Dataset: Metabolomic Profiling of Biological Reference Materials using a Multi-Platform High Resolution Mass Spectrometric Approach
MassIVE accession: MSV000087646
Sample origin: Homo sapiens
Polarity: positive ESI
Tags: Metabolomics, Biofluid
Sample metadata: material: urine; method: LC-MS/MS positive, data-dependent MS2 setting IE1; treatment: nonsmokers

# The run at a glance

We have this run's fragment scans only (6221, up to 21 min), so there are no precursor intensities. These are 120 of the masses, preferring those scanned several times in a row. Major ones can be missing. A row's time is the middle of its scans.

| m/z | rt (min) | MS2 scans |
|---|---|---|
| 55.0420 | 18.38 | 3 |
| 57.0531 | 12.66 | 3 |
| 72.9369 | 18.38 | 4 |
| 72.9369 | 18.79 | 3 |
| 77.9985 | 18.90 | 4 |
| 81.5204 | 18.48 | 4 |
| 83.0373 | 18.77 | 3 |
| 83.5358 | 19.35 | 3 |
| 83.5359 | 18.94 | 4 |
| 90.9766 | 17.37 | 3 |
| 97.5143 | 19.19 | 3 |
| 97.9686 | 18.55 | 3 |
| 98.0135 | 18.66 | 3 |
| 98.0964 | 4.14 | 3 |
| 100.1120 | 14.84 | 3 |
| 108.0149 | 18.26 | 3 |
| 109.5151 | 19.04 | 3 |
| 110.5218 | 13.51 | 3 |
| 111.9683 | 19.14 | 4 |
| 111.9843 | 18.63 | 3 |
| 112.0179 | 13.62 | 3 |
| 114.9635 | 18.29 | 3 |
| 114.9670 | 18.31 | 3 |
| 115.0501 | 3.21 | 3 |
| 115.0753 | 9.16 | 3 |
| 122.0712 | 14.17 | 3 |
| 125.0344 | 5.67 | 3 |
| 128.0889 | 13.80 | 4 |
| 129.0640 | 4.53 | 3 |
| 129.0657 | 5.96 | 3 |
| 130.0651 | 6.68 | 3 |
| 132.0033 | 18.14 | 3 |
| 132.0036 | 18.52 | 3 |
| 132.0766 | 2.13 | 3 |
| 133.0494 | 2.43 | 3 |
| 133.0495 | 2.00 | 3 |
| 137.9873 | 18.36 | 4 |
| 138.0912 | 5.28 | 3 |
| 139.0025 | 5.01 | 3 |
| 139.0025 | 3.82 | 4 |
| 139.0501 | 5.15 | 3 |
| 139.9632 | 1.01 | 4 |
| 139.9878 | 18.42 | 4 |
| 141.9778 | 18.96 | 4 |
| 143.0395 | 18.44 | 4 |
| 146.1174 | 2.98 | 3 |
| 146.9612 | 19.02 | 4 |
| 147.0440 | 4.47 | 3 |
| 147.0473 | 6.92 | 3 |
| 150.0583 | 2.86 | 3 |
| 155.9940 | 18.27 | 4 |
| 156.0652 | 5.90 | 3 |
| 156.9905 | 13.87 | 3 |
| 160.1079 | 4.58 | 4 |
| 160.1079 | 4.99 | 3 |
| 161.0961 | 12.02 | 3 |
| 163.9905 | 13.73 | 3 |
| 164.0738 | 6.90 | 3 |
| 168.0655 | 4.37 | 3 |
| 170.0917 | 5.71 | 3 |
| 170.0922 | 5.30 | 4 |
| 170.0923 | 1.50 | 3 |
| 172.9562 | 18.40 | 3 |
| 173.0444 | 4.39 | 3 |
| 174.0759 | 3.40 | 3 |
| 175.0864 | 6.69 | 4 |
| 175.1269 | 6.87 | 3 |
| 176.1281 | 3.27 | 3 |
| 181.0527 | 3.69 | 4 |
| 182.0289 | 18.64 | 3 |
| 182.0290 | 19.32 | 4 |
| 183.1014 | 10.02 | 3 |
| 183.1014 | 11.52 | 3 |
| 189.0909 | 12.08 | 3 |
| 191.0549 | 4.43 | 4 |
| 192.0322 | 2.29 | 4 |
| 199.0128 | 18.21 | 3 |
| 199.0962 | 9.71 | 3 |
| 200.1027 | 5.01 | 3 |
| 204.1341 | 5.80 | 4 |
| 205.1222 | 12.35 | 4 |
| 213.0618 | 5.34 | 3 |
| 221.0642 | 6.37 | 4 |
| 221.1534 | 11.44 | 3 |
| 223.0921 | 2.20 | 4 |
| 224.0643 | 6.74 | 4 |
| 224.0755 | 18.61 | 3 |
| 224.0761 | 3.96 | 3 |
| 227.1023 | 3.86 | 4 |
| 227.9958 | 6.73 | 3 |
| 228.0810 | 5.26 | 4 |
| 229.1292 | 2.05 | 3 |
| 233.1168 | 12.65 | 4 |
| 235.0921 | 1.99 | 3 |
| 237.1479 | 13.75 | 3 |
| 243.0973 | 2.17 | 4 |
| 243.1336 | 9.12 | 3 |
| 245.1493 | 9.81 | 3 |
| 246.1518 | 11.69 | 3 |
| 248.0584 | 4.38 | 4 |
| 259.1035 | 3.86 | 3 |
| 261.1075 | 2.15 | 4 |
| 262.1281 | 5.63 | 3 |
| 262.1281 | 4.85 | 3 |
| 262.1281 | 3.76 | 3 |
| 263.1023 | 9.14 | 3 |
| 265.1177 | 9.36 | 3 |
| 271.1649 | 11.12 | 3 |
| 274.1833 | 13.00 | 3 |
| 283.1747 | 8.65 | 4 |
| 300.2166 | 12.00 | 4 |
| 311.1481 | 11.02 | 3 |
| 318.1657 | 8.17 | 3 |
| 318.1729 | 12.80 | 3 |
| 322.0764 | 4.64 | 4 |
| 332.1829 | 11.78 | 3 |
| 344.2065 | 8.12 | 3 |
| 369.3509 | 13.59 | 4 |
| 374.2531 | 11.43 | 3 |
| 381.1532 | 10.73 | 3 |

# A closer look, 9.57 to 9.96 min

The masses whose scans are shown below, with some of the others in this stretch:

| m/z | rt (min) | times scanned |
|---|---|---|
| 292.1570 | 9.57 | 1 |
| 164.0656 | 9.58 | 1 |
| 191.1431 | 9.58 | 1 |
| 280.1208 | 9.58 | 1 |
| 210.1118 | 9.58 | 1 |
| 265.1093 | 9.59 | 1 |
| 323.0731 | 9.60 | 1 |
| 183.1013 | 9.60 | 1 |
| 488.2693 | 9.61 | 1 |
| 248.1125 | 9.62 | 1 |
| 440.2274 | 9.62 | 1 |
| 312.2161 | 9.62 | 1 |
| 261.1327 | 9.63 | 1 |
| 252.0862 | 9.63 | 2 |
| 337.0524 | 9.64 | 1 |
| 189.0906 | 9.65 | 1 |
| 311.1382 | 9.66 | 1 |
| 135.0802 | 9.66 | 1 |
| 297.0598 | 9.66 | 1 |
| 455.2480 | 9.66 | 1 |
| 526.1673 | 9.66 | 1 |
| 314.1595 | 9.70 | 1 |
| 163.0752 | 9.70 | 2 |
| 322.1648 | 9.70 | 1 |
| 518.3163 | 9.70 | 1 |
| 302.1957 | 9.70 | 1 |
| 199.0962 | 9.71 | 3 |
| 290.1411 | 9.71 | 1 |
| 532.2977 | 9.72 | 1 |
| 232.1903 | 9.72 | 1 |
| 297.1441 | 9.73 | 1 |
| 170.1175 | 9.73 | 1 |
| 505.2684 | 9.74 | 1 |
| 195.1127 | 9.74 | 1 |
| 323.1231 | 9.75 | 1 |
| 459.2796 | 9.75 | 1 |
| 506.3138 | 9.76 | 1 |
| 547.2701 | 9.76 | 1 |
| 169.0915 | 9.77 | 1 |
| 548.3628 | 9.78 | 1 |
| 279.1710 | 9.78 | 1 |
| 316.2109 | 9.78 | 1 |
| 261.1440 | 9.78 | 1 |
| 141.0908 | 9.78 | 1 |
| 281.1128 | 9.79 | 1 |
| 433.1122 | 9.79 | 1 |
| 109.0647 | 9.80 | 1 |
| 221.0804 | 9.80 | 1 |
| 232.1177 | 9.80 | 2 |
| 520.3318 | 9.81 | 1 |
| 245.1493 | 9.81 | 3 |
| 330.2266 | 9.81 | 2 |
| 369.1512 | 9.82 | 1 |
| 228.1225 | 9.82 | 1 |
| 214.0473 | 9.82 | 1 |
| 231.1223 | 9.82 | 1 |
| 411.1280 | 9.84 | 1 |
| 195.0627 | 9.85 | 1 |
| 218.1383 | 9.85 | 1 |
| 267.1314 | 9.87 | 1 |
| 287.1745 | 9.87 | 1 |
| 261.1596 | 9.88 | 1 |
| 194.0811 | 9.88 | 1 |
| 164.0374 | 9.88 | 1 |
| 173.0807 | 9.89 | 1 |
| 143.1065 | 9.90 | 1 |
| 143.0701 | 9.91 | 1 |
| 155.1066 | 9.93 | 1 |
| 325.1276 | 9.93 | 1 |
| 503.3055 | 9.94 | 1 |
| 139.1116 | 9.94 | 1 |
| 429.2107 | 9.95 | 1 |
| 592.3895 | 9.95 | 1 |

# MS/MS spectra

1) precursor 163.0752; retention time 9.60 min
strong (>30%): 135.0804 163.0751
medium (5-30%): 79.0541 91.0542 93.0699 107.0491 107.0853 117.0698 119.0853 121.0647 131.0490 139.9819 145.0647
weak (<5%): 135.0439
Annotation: Composition C10H11O2+; not identified further. Possibly formed in the source.
Assigned peaks: 163.0751 C10H11O2+ (precursor); 145.0647 C10H9O+; 135.0804 C9H11O+; 135.0439 C8H7O2+; 131.0490 C9H7O+; 121.0647 C8H9O+; 119.0853 C9H11+; 117.0698 C9H9+; 107.0853 C8H11+; 107.0491 C7H7O+; 93.0699 C7H9+; 91.0542 C7H7+; 79.0541 C6H7+

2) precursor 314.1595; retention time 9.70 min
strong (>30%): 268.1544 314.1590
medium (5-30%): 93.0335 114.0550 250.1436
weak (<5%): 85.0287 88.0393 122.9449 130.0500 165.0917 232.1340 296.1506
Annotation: C15H24NO6+; most likely C15H23NO6 as [M+H]+. No structure assigned. Class: Carboxylic acids and derivatives.
Assigned peaks: 314.1590 C15H24NO6+ (precursor); 268.1544 C14H22NO4+; 250.1436 C14H20NO3+; 232.1340 C14H18NO2+; 114.0550 C5H8NO2+; 93.0335 C6H5O+; 85.0287 C4H5O2+
Chance of each structure for C15H23NO6 [M+H]+: CC(=CCCC(C)C(=O)O)C1CNC(C(=O)O)C1CC(=O)O 0.16; something else 0.84

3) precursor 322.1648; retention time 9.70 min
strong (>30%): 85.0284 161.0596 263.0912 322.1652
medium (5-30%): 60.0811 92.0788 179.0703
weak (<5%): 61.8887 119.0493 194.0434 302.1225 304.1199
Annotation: Ion formula probably C17H24NO5+.
Assigned peaks: 322.1652 C17H24NO5+ (precursor); 263.0912 C14H15O5+; 179.0703 C10H11O3+; 161.0596 C10H9O2+; 119.0493 C8H7O+; 85.0284 C4H5O2+; 60.0811 C3H10N+

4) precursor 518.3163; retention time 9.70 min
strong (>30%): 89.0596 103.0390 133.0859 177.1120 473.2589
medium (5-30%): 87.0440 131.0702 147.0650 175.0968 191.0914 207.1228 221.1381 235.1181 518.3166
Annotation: C22H48NO12+; most likely C22H44O12 as [M+NH4]+. No structure assigned. Class: Carboxylic acids and derivatives.
Assigned peaks: 518.3166 C22H48NO12+ (precursor); 473.2589 C20H41O12+; 235.1181 C10H19O6+; 221.1381 C10H21O5+; 207.1228 C9H19O5+; 191.0914 C8H15O5+; 177.1120 C8H17O4+; 175.0968 C8H15O4+; 147.0650 C6H11O4+; 133.0859 C6H13O3+; 131.0702 C6H11O3+; 103.0390 C4H7O3+; 89.0596 C4H9O2+; 87.0440 C4H7O2+
Chance of each structure for C22H44O12 [M+NH4]+: CCOC(=O)COCCOCCOCCOCCOCCOCCOCCOCCOCCO (in silico) 0.20; COC(=O)CCOCCOCCOCCOCCOCCOCCOCCOCCOCCO 0.03; something else 0.77

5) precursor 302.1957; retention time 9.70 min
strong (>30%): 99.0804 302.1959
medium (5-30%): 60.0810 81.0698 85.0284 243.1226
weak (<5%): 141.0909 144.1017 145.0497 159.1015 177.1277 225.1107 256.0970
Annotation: C15H28NO5+; most likely C15H27NO5 as [M+H]+. No structure assigned.
Assigned peaks: 302.1959 C15H28NO5+ (precursor); 243.1226 C12H19O5+; 159.1015 C8H15O3+; 145.0497 C6H9O4+; 141.0909 C8H13O2+; 99.0804 C6H11O+; 85.0284 C4H5O2+; 81.0698 C6H9+; 60.0810 C3H10N+
Chance of each structure for C15H27NO5 [M+H]+: CC1CCCC(CC(=O)OC(CC(=O)[O-])C[N+](C)(C)C)O1 (in silico) 0.12; CCC1CCC(CC(=O)OC(CC(=O)[O-])C[N+](C)(C)C)O1 (in silico) 0.03; something else 0.85

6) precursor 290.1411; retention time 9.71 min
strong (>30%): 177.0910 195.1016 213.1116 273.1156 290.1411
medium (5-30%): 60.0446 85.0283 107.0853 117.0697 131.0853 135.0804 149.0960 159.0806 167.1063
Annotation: Ranked ion formulas (unconfirmed): C13H24NO4S+ 0.75. Assuming C13H24NO4S+: assigned ions: 273.1156 C13H21O4S+, 213.1116 C11H17O4+, 195.1016 C11H15O3+, 177.0910 C11H13O2+, 167.1063 C10H15O2+, 159.0806 C11H11O+, 149.0960 C10H13O+, 135.0804 C9H11O+, 131.0853 C10H11+, 117.0697 C9H9+, 107.0853 C8H11+, 85.0283 C4H5O2+. Precursor loses NH3 to 273.1156.

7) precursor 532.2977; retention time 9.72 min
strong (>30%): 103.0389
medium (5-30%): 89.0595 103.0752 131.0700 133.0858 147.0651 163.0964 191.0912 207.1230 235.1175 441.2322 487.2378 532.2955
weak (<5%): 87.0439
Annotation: C22H46NO13+; most likely C22H42O13 as [M+NH4]+. No structure assigned. Class: Carboxylic acids and derivatives.
Assigned peaks: 532.2955 C22H46NO13+ (precursor); 487.2378 C20H39O13+; 441.2322 C19H37O11+; 235.1175 C10H19O6+; 207.1230 C9H19O5+; 191.0912 C8H15O5+; 163.0964 C7H15O4+; 147.0651 C6H11O4+; 133.0858 C6H13O3+; 131.0700 C6H11O3+; 103.0752 C5H11O2+; 103.0389 C4H7O3+; 89.0595 C4H9O2+; 87.0439 C4H7O2+
Chance of each structure for C22H42O13 [M+NH4]+: COC(=O)CCOCCOCCOCCOCCOCCOCCOCCOCCOCC(=O)O 0.21; O=CCOCCOCCOCCOCCOCCOCCOCCOCCOCCOCC(=O)O 0.18; COC(=O)COCCOCCOCCOCCOCCOCCOCCOCCOCC(=O)OC 0.06; CC(=O)OCCOCCOCCOCCOCCOCCOCCOCCOCCOCC(=O)O 0.06; something else 0.49

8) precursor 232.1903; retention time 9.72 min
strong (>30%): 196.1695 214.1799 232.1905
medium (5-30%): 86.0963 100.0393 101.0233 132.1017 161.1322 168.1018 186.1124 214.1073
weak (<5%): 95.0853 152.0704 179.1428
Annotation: C12H26NO3+; most likely C12H25NO3 as [M+H]+. No structure assigned.
Assigned peaks: 232.1905 C12H26NO3+ (precursor); 214.1799 C12H24NO2+; 196.1695 C12H22NO+; 179.1428 C12H19O+; 161.1322 C12H17+; 132.1017 C6H14NO2+; 101.0233 C4H5O3+; 100.0393 C4H6NO2+; 86.0963 C5H12N+

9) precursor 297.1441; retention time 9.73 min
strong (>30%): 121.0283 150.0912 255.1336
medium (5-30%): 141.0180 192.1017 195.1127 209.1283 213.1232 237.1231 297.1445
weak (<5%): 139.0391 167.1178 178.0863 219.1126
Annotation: C14H21N2O5+; most likely C14H20N2O5 as [M+H]+. No structure assigned. Class: Carboxylic acids and derivatives.
Assigned peaks: 297.1445 C14H21N2O5+ (precursor); 255.1336 C12H19N2O4+; 237.1231 C12H17N2O3+; 213.1232 C10H17N2O3+; 209.1283 C11H17N2O2+; 195.1127 C10H15N2O2+; 192.1017 C11H14NO2+; 167.1178 C9H15N2O+; 150.0912 C9H12NO+; 141.0180 C6H5O4+; 121.0283 C7H5O2+

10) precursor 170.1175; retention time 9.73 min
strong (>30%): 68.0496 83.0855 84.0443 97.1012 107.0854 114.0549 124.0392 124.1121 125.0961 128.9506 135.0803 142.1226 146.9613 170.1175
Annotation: C9H16NO2+; most likely C9H15NO2 as [M+H]+. No structure assigned.
Assigned peaks: 170.1175 C9H16NO2+ (precursor); 142.1226 C8H16NO+; 135.0803 C9H11O+; 125.0961 C8H13O+; 124.1121 C8H14N+; 114.0549 C5H8NO2+; 107.0854 C8H11+; 97.1012 C7H13+; 84.0443 C4H6NO+; 83.0855 C6H11+; 68.0496 C4H6N+
Chance of each structure for C9H15NO2 [M+H]+: 5-pentanoylpyrrolidin-2-one, CCCCC(=O)C1CCC(=O)N1 0.05; 5-(2-methylbutanoyl)pyrrolidin-2-one, CCC(C)C(=O)C1CCC(=O)N1 0.05; something else 0.90

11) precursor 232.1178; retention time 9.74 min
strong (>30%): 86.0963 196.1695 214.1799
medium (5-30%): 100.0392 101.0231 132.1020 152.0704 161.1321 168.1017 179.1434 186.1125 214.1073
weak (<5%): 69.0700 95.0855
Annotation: C10H18NO5+; most likely C10H17NO5 as [M+H]+. No structure assigned. Some main peaks are unassigned, so the spectrum may be mixed.

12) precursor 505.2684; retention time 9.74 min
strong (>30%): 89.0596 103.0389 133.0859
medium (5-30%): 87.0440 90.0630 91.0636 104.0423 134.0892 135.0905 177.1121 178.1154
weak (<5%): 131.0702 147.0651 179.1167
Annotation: Low-mass fragments fit 133.0859 C6H13O3+, 103.0389 C4H7O3+, 89.0596 C4H9O2+, 87.0440 C4H7O2+.

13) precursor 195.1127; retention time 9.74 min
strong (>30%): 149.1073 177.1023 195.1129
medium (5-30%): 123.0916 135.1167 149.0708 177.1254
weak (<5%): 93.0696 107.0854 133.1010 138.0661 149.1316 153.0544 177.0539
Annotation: Composition C10H15N2O2+; not identified further.
Assigned peaks: 195.1129 C10H15N2O2+ (precursor); 177.1023 C10H13N2O+; 149.1073 C9H13N2+; 149.0708 C8H9N2O+; 123.0916 C7H11N2+; 107.0854 C8H11+

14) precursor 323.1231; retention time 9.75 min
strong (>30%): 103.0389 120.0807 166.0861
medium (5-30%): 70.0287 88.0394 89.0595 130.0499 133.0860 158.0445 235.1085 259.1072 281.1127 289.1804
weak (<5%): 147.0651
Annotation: C15H19N2O6+; most likely C15H18N2O6 as [M+H]+. No structure assigned. Class: Carboxylic acids and derivatives.
Assigned peaks: 281.1127 C13H17N2O5+; 259.1072 C14H15N2O3+; 235.1085 C12H15N2O3+; 166.0861 C9H12NO2+; 158.0445 C6H8NO4+; 147.0651 C6H11O4+; 133.0860 C6H13O3+; 130.0499 C5H8NO3+; 120.0807 C8H10N+; 103.0389 C4H7O3+; 89.0595 C4H9O2+; 88.0394 C3H6NO2+; 70.0287 C3H4NO+
Chance of each structure for C15H18N2O6 [M+H]+: CC(=O)NC(CC(=O)O)C(=O)NC(Cc1ccccc1)C(=O)O (in silico) 0.21; something else 0.79

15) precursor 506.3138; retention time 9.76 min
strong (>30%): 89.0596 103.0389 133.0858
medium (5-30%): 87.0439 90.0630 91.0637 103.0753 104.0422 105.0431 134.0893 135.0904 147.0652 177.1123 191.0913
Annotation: Low-mass fragments fit 147.0652 C6H11O4+, 133.0858 C6H13O3+, 103.0753 C5H11O2+, 103.0389 C4H7O3+, 89.0596 C4H9O2+, 87.0439 C4H7O2+.

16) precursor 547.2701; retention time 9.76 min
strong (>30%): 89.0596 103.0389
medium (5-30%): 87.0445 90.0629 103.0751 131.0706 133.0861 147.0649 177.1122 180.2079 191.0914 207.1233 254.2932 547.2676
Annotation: Ranked ion formulas (unconfirmed): C21H43N2O14+ 0.32. Low-mass fragments fit 147.0649 C6H11O4+, 133.0861 C6H13O3+, 131.0706 C6H11O3+, 103.0751 C5H11O2+, 103.0389 C4H7O3+, 89.0596 C4H9O2+, 87.0445 C4H7O2+.

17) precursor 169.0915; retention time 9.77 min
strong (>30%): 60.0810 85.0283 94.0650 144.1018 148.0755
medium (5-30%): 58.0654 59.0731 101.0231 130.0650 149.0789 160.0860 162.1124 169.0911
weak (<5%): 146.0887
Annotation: Low-mass fragments fit 94.0650 C6H8N+.

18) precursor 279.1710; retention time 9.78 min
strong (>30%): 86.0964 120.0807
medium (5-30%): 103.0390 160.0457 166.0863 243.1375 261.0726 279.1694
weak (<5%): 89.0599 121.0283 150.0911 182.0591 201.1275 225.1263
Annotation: [M+H]+ of C15H22N2O3; a weak lead is H-Leu-Phe-OH, CC(C)CC(N)C(=O)NC(Cc1ccccc1)C(=O)O or something close to it. Class: Carboxylic acids and derivatives.
Assigned peaks: 279.1694 C15H23N2O3+ (precursor); 201.1275 C14H17O+; 166.0863 C9H12NO2+; 150.0911 C9H12NO+; 121.0283 C7H5O2+; 120.0807 C8H10N+; 103.0390 C4H7O3+; 86.0964 C5H12N+
Chance of each structure for C15H22N2O3 [M+H]+: H-Leu-Phe-OH, CC(C)CC(N)C(=O)NC(Cc1ccccc1)C(=O)O 0.39; H-Ile-Phe, CCC(C)C(N)C(=O)NC(Cc1ccccc1)C(=O)O 0.06; something else 0.55

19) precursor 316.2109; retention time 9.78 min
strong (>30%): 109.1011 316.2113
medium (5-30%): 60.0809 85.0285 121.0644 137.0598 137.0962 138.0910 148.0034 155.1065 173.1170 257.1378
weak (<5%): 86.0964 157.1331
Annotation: Tentatively the lipid CAR 9:1;O (C16H29NO5, [M+H]+).
Assigned peaks: 316.2113 C16H30NO5+ (precursor); 257.1378 C13H21O5+; 173.1170 C9H17O3+; 155.1065 C9H15O2+; 138.0910 C8H12NO+; 137.0962 C9H13O+; 137.0598 C8H9O2+; 121.0644 C8H9O+; 109.1011 C8H13+; 86.0964 C5H12N+; 85.0285 C4H5O2+; 60.0809 C3H10N+

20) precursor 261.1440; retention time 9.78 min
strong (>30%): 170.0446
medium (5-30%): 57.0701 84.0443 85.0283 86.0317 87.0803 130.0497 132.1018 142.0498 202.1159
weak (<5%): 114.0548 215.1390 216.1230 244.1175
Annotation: Composition C11H21N2O5+; not identified further. Some main peaks are unassigned, so the spectrum may be mixed.

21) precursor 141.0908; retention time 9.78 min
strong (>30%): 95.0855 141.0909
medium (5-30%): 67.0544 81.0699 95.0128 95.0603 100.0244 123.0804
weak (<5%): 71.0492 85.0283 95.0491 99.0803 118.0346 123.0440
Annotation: Composition C8H13O2+; not identified further.
Assigned peaks: 141.0909 C8H13O2+ (precursor); 123.0804 C8H11O+; 99.0803 C6H11O+; 95.0855 C7H11+; 95.0491 C6H7O+; 85.0283 C4H5O2+; 81.0699 C6H9+; 71.0492 C4H7O+; 67.0544 C5H7+

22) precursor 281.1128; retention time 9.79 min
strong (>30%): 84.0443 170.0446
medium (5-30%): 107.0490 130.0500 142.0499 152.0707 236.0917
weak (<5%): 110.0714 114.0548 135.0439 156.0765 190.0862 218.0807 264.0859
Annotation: C13H17N2O5+; most likely C13H16N2O5 as [M+H]+. No structure assigned. Class: Carboxylic acids and derivatives.
Assigned peaks: 264.0859 C13H14NO5+; 236.0917 C12H14NO4+; 170.0446 C7H8NO4+; 152.0707 C8H10NO2+; 142.0499 C6H8NO3+; 130.0500 C5H8NO3+; 114.0548 C5H8NO2+; 107.0490 C7H7O+; 84.0443 C4H6NO+
Chance of each structure for C13H16N2O5 [M+H]+: 5-amino-5-oxo-2-[(2-phenoxyacetyl)amino]pentanoic acid, NC(=O)CCC(NC(=O)COc1ccccc1)C(=O)O (in silico) 0.22; something else 0.78

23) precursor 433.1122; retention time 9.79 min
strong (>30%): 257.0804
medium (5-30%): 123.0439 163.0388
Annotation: Composition C21H21O10+; not identified further. Class: Isoflavonoids.
Assigned peaks: 257.0804 C15H13O4+; 163.0388 C9H7O3+; 123.0439 C7H7O2+

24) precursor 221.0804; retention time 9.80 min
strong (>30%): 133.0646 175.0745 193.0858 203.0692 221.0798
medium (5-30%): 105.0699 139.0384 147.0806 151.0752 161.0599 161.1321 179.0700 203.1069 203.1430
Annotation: Composition C12H13O4+; not identified further.
Assigned peaks: 221.0798 C12H13O4+ (precursor); 193.0858 C11H13O3+; 179.0700 C10H11O3+; 175.0745 C11H11O2+; 161.0599 C10H9O2+; 151.0752 C9H11O2+; 147.0806 C10H11O+; 139.0384 C7H7O3+; 133.0646 C9H9O+; 105.0699 C8H9+

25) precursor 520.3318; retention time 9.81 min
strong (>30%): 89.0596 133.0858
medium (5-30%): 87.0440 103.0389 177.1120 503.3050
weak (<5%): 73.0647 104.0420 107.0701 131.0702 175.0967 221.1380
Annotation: C22H46O12, seen as [M+NH4]+. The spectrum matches undecaethylene glycol, OCCOCCOCCOCCOCCOCCOCCOCCOCCOCCOCCO (MSI level 2). Class: Organooxygen compounds.
Assigned peaks: 503.3050 C22H47O12+; 221.1380 C10H21O5+ from *CCOCCOCCOCCOCCO; 177.1120 C8H17O4+ from *CCOCCOCCOCCO; 175.0967 C8H15O4+; 133.0858 C6H13O3+ from *CCOCCOCCO; 131.0702 C6H11O3+; 89.0596 C4H9O2+ from *CCOCCO; 87.0440 C4H7O2+; 73.0647 C4H9O+

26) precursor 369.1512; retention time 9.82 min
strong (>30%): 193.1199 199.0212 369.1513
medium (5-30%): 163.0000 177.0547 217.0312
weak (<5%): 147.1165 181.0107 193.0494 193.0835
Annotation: C16H26NaO8+; most likely C16H26O8 as [M+Na]+. No structure assigned.
Assigned peaks: 369.1513 C16H26NaO8+ (precursor); 217.0312 C6H10NaO7+; 199.0212 C6H8NaO6+; 193.1199 C10H18NaO2+; 193.0835 C9H14NaO3+; 193.0494 C10H9O4+; 181.0107 C6H6NaO5+; 177.0547 C10H9O3+; 163.0000 C6H4NaO4+

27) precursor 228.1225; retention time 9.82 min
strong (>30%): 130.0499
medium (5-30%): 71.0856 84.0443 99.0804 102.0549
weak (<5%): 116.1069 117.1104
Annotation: Composition C11H18NO4+; not identified further. Class: Carboxylic acids and derivatives.
Assigned peaks: 130.0499 C5H8NO3+; 102.0549 C4H8NO2+; 99.0804 C6H11O+; 84.0443 C4H6NO+; 71.0856 C5H11+

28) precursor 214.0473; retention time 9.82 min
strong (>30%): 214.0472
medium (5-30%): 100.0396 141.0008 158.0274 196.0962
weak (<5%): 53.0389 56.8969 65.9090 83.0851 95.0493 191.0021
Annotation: Composition C10H9NNaO3+; not identified further. This ion alone may not settle the call.

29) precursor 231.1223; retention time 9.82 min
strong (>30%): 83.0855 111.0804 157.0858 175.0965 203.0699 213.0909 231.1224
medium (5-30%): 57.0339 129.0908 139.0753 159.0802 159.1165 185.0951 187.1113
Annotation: Composition C11H19O5+; not identified further. A better scan would help confirm this.
Assigned peaks: 231.1224 C11H19O5+ (precursor); 175.0965 C8H15O4+; 159.0802 C11H11O+; 157.0858 C8H13O3+; 139.0753 C8H11O2+; 129.0908 C7H13O2+; 111.0804 C7H11O+; 83.0855 C6H11+; 57.0339 C3H5O+
Chance of each structure for C11H18O5 [M+H]+: 8-(oxiran-2-ylmethoxy)-8-oxooctanoic acid, O=C(O)CCCCCCC(=O)OCC1CO1 0.22; O=C1CCCCCCC(=O)OC(CO)CO1 (in silico) 0.03; something else 0.75

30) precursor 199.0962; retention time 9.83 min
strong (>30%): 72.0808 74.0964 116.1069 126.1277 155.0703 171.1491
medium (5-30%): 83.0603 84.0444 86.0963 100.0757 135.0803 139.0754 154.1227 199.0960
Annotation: Precursor loses C2H4O2 to 139.0754, CH2O2 + H2O to 135.0803. Low-mass fragments fit 155.0703 C8H11O3+, 139.0754 C8H11O2+, 135.0803 C9H11O+, 83.0603 C4H7N2+.

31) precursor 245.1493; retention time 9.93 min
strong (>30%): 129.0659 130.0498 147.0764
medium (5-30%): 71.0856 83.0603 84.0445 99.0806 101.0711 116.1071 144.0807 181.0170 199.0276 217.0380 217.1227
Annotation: [M+H]+ of C11H20N2O4; probably hexanoylglutamine, CCCCCC(=O)NC(CCC(N)=O)C(=O)O or a near isomer. Class: Carboxylic acids and derivatives.
Assigned peaks: 147.0764 C5H11N2O3+; 144.0807 C10H10N+; 130.0498 C5H8NO3+; 129.0659 C5H9N2O2+; 116.1071 C6H14NO+; 101.0711 C4H9N2O+; 99.0806 C6H11O+; 84.0445 C4H6NO+; 83.0603 C4H7N2+; 71.0856 C5H11+
Chance of each structure for C11H20N2O4 [M+H]+: hexanoylglutamine, CCCCCC(=O)NC(CCC(N)=O)C(=O)O 0.33; isocaproylglutamine, CC(C)CCC(=O)NC(CCC(N)=O)C(=O)O 0.07; something else 0.60

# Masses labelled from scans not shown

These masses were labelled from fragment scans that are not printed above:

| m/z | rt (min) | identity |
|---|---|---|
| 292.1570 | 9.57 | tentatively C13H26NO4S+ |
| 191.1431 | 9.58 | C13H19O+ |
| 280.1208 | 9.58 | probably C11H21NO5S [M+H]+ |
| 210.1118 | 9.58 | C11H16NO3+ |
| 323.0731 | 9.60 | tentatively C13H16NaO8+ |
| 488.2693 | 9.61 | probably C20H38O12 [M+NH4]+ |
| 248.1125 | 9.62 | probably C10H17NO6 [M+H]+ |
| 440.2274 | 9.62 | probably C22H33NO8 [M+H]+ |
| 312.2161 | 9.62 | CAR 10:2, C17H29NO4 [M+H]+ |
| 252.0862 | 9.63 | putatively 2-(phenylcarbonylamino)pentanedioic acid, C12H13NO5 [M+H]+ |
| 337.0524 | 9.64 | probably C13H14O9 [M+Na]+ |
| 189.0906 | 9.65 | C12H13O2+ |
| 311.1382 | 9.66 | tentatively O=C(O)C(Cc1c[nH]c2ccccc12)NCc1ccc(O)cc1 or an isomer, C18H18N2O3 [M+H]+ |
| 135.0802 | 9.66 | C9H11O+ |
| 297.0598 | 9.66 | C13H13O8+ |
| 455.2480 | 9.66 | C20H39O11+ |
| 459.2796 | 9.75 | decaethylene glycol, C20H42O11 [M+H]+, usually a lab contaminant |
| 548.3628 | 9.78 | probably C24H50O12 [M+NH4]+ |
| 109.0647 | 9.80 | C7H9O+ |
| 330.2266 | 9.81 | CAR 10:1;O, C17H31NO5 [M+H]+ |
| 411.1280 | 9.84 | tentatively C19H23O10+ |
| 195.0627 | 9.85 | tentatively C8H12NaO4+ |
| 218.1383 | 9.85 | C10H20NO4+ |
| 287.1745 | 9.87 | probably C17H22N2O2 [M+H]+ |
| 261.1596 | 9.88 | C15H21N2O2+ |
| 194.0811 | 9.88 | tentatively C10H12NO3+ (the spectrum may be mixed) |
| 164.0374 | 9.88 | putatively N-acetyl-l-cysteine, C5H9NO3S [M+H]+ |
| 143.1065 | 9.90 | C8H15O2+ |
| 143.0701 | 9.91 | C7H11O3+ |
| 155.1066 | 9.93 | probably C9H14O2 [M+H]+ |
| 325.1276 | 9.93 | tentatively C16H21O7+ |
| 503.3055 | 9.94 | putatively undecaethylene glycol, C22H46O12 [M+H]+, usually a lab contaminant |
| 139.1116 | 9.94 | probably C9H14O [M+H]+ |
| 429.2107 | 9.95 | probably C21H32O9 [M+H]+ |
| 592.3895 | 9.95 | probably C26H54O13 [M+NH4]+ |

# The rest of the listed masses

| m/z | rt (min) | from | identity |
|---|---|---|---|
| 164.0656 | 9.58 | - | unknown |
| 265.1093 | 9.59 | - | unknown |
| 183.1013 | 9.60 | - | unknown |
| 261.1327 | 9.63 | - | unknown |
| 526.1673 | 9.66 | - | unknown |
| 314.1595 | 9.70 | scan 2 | probably C15H23NO6 [M+H]+ |
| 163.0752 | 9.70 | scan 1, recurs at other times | C10H11O2+ (perhaps background, or a peak's tail) |
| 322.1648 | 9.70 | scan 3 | tentatively C17H24NO5+ |
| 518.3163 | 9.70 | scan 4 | probably C22H44O12 [M+NH4]+ |
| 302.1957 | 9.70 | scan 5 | probably C15H27NO5 [M+H]+ |
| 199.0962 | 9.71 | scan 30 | unknown |
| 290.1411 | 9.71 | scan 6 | unknown |
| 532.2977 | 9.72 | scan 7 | probably C22H42O13 [M+NH4]+ |
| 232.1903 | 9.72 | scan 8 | probably C12H25NO3 [M+H]+ |
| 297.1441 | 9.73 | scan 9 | probably C14H20N2O5 [M+H]+ |
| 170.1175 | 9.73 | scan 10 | probably C9H15NO2 [M+H]+ |
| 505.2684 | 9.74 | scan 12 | unknown |
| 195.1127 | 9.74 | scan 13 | C10H15N2O2+ |
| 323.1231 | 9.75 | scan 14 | probably C15H18N2O6 [M+H]+ |
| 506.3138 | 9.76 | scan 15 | unknown |
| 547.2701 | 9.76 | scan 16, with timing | probably [M+2Na-H]+ of the molecule that gives 520.3318 (putatively undecaethylene glycol), usually a lab contaminant |
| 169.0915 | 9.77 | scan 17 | unknown |
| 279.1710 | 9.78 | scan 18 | tentatively H-Leu-Phe-OH or an isomer, C15H22N2O3 [M+H]+ |
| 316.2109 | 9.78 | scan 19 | tentatively CAR 9:1;O, C16H29NO5 [M+H]+ |
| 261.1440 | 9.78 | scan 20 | probably C11H21N2O5+ (the spectrum may be mixed) |
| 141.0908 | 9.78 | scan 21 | C8H13O2+ |
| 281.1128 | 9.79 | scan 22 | probably C13H16N2O5 [M+H]+ |
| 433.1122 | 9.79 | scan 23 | C21H21O10+ |
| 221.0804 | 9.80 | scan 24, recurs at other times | C12H13O4+ (perhaps background, or a peak's tail) |
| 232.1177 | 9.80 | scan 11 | probably C10H17NO5 [M+H]+ (the spectrum may be mixed) |
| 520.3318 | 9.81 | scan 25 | putatively undecaethylene glycol, C22H46O12 [M+NH4]+, usually a lab contaminant |
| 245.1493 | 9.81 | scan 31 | likely hexanoylglutamine or an isomer, C11H20N2O4 [M+H]+ |
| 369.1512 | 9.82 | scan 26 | probably C16H26O8 [M+Na]+ |
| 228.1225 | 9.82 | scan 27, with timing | probably [M+H-NH3]+ of the molecule that gives 245.1493 (likely hexanoylglutamine or an isomer) |
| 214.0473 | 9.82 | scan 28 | probably C10H9NNaO3+ |
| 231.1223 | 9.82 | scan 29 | probably C11H19O5+ |
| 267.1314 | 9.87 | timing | probably [M+Na]+ of the molecule that gives 245.1493 (likely hexanoylglutamine or an isomer) |
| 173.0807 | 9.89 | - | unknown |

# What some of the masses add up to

- At 9.81 min, 2 masses probably come from one molecule, putatively undecaethylene glycol (C22H46O12), usually a lab contaminant: 520.3318 [M+NH4]+ and 547.2701 [M+2Na-H]+.
- At 9.81 min, 3 masses probably come from one molecule, likely hexanoylglutamine or an isomer (C11H20N2O4): 245.1493 [M+H]+, 267.1314 [M+Na]+ and 228.1225 [M+H-NH3]+.